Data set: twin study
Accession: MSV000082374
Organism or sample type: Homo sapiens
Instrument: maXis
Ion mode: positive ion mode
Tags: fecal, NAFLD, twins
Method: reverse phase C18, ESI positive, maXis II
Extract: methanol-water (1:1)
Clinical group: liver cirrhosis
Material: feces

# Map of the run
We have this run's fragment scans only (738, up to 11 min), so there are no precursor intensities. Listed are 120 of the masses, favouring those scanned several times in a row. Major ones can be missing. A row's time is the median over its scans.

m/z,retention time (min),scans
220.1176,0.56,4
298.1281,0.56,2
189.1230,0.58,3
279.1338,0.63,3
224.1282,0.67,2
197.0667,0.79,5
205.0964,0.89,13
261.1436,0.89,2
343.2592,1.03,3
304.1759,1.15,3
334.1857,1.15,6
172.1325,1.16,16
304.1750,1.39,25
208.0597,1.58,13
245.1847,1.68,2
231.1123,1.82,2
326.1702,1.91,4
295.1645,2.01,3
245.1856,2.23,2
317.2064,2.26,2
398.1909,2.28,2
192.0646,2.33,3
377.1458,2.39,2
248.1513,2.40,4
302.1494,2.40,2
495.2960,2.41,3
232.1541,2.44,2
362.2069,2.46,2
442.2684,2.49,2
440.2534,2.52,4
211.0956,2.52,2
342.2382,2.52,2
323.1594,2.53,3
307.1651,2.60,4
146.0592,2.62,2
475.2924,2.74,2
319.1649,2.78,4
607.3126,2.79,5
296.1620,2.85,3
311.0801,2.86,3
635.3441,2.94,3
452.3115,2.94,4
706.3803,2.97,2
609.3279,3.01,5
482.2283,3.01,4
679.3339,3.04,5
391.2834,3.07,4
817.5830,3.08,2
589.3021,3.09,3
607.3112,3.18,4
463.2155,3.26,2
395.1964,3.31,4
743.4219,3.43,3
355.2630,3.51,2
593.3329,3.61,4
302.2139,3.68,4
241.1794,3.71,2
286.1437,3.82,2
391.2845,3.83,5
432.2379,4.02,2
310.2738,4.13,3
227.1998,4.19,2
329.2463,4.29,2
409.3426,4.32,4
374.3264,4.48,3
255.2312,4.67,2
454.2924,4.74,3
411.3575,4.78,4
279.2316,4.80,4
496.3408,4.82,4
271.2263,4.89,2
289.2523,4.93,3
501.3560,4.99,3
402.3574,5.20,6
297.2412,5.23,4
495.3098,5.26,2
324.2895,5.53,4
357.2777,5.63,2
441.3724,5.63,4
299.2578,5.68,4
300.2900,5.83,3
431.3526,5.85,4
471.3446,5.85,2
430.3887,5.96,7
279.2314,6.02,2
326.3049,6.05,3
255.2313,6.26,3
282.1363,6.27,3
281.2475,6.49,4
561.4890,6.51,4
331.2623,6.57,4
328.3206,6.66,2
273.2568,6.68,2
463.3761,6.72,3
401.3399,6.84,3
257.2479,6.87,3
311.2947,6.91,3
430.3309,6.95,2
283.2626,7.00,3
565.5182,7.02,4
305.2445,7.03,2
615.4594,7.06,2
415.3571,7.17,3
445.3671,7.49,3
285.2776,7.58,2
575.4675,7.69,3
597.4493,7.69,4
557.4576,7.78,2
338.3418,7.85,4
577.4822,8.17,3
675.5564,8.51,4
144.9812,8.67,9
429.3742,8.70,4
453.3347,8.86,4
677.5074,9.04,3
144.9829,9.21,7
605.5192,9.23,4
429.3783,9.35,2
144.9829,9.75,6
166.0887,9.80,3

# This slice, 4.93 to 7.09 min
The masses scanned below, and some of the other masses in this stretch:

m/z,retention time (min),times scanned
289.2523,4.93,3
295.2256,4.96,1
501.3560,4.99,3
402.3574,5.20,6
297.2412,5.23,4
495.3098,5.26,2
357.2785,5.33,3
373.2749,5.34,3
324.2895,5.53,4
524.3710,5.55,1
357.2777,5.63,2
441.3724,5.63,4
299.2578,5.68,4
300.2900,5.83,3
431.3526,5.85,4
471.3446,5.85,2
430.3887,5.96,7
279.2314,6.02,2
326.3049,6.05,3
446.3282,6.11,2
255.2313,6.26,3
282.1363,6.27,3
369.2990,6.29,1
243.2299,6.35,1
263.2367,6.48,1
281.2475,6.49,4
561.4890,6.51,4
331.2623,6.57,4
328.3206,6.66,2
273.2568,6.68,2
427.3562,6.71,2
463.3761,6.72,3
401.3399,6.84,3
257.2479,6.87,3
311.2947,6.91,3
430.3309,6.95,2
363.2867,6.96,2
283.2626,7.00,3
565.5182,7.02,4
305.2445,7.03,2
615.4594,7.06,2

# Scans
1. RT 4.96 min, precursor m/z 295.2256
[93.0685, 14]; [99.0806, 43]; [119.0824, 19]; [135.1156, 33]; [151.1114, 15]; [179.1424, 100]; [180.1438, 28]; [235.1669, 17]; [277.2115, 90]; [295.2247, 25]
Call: The ion is C18H31O3+.
Peak assignments:
  93.0685 = C7H9+
  99.0806 = C6H11O+
  135.1156 = C10H15+
  151.1114 = C10H15O+
  179.1424 = C12H19O+
  235.1669 = C15H23O2+ (C3H8O lost)
  277.2115 = C18H29O2+ (H2O lost)
  295.2247 = C18H31O3+ (precursor)

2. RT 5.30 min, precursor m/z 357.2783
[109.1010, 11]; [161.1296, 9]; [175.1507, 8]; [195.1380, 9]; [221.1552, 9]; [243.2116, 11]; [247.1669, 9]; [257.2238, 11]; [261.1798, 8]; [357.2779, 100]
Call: The ion is C24H37O2+.
Peak assignments:
  109.1010 = C8H13+
  195.1380 = C12H19O2+
  243.2116 = C18H27+
  247.1669 = C16H23O2+
  257.2238 = C19H29+
  357.2779 = C24H37O2+ (precursor)

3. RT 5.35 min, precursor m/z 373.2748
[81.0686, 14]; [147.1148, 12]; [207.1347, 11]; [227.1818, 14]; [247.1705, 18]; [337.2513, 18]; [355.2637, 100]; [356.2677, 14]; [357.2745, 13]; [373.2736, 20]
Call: Tentative composition C24H37O3+.
Peak assignments:
  81.0686 = C6H9+
  147.1148 = C11H15+
  207.1347 = C13H19O2+
  247.1705 = C16H23O2+
  337.2513 = C24H33O+ (2 H2O lost)
  355.2637 = C24H35O2+ (H2O lost)
  373.2736 = C24H37O3+ (precursor)

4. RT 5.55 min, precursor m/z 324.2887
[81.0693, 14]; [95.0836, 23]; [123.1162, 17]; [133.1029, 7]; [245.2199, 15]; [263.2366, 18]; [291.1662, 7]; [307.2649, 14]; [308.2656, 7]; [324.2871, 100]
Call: The ion is C20H38NO2+.
Peak assignments:
  81.0693 = C6H9+
  95.0836 = C7H11+
  123.1162 = C9H15+
  263.2366 = C18H31O+ (C2H7NO lost)
  307.2649 = C20H35O2+ (NH3 lost)
  324.2871 = C20H38NO2+ (precursor)

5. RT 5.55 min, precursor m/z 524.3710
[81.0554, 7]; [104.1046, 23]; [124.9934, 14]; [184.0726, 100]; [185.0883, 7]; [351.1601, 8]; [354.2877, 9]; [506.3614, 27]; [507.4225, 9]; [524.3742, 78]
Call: The ion is C26H55NO7P+.
Peak assignments:
  104.1046 = C5H14NO+
  506.3614 = C26H53NO6P+ (H2O lost)
  524.3742 = C26H55NO7P+ (precursor)

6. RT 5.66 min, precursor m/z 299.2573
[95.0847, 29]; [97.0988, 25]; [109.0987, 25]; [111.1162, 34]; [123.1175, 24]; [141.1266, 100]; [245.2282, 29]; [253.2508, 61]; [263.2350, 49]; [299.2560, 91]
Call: The ion is C18H35O3+.
Peak assignments:
  95.0847 = C7H11+
  97.0988 = C7H13+
  109.0987 = C8H13+
  111.1162 = C8H15+
  123.1175 = C9H15+
  141.1266 = C9H17O+
  253.2508 = C17H33O+ (CH2O2 lost)
  263.2350 = C18H31O+ (2 H2O lost)
  299.2560 = C18H35O3+ (precursor)

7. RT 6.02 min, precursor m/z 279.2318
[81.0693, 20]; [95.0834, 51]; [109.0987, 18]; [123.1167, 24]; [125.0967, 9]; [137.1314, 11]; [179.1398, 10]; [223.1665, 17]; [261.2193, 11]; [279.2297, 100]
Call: The ion is C18H31O2+.
Peak assignments:
  81.0693 = C6H9+
  95.0834 = C7H11+
  123.1167 = C9H15+
  125.0967 = C8H13O+
  137.1314 = C10H17+
  223.1665 = C14H23O2+ (C4H8 lost)
  261.2193 = C18H29O+ (H2O lost)
  279.2297 = C18H31O2+ (precursor)

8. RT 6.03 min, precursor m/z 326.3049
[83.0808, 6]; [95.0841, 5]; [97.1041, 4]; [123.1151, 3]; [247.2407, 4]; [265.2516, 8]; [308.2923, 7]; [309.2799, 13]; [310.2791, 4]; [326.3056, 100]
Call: The ion is C20H40NO2+.
Peak assignments:
  95.0841 = C7H11+
  123.1151 = C9H15+
  247.2407 = C18H31+
  265.2516 = C18H33O+ (C2H7NO lost)
  308.2923 = C20H38NO+ (H2O lost)
  309.2799 = C20H37O2+ (NH3 lost)
  326.3056 = C20H40NO2+ (precursor)

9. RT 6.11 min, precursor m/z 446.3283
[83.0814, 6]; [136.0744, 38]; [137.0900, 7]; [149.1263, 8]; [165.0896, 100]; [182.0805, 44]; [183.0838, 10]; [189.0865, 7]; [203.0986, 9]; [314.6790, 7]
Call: Tentative composition C27H44NO4+.
Peak assignments:
  136.0744 = C8H10NO+
  165.0896 = C10H13O2+
  182.0805 = C9H12NO3+

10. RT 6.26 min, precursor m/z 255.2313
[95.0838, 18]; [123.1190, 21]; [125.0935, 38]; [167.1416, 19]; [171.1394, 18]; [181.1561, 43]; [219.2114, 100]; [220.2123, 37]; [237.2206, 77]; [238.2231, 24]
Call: The ion is C16H31O2+.
Peak assignments:
  95.0838 = C7H11+
  167.1416 = C11H19O+ (C5H12O lost)
  181.1561 = C12H21O+ (C4H10O lost)
  219.2114 = C16H27+ (2 H2O lost)
  237.2206 = C16H29O+ (H2O lost)

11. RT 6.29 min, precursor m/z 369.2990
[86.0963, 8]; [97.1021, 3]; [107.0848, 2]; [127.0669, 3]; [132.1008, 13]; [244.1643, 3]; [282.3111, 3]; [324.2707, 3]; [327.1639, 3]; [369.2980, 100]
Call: Low-mass fragments fit 97.1021 C7H13+, 86.0963 C5H12N+. Formula: undetermined. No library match.

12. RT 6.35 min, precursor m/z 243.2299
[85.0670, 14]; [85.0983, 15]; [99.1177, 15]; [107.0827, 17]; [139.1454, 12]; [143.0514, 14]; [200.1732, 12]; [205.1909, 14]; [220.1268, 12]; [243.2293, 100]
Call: Tentative composition C15H31O2+. A better scan would help confirm this.

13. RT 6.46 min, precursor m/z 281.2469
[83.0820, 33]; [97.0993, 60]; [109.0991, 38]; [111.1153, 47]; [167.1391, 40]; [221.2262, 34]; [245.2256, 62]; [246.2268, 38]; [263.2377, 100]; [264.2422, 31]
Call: The ion is C18H33O2+.
Peak assignments:
  97.0993 = C7H13+
  109.0991 = C8H13+
  111.1153 = C8H15+
  221.2262 = C16H29+ (C2H4O2 lost)
  245.2256 = C18H29+ (2 H2O lost)
  263.2377 = C18H31O+ (H2O lost)

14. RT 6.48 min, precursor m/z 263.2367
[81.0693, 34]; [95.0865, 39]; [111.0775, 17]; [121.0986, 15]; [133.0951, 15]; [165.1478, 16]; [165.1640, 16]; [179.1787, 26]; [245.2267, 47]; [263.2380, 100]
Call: The ion is C18H31O+.
Peak assignments:
  81.0693 = C6H9+
  95.0865 = C7H11+
  165.1640 = C12H21+ (C6H10O lost)
  179.1787 = C13H23+ (C5H8O lost)
  245.2267 = C18H29+ (H2O lost)
  263.2380 = C18H31O+ (precursor)

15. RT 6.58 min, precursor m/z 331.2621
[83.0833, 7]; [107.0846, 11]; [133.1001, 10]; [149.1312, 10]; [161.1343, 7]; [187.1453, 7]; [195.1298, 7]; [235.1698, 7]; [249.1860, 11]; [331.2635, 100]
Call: The ion is C22H35O2+.

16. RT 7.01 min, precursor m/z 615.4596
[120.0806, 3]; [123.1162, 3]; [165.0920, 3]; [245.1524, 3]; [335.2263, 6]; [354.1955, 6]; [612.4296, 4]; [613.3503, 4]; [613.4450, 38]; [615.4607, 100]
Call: Tentative composition C36H64NaO6+. A better scan would help confirm this.

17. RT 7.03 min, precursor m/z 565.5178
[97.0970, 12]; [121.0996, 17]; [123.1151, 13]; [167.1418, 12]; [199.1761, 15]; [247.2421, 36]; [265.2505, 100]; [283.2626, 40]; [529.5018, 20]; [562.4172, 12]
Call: The ion is C36H69O4+. Likely class: Fatty Acyls.
Peak assignments:
  121.0996 = C9H13+
  123.1151 = C9H15+
  167.1418 = C11H19O+
  247.2421 = C18H31+
  265.2505 = C18H33O+
  283.2626 = C18H35O2+

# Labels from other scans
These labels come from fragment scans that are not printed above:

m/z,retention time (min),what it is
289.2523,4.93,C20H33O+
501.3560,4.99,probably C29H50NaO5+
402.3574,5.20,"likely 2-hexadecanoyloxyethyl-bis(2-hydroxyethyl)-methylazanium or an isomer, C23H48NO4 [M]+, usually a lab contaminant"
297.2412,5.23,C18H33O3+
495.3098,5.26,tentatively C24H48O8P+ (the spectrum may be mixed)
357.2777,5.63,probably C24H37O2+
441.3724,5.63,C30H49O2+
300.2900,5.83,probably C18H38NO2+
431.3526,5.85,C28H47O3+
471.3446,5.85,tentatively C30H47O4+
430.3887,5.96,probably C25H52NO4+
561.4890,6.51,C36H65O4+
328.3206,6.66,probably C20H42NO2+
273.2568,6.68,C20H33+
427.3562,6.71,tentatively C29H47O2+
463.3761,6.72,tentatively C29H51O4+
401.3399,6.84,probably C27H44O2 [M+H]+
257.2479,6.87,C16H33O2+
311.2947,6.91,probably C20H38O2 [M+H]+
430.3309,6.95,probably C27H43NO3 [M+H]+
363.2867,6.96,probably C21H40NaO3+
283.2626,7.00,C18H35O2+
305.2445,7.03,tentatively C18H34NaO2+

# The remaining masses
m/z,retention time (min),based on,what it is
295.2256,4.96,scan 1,C18H31O3+
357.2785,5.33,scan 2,C24H37O2+
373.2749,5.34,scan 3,tentatively C24H37O3+
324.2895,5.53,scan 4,C20H38NO2+
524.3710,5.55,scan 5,C26H55NO7P+
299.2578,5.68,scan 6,C18H35O3+
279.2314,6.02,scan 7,C18H31O2+
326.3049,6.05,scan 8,C20H40NO2+
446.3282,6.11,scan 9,tentatively C27H44NO4+
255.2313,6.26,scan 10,C16H31O2+
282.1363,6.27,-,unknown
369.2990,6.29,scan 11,unknown
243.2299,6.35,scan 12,tentatively C15H31O2+
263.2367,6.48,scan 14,C18H31O+
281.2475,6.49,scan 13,C18H33O2+
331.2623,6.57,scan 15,probably C22H35O2+
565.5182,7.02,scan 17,C36H69O4+
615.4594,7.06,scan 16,tentatively C36H64NaO6+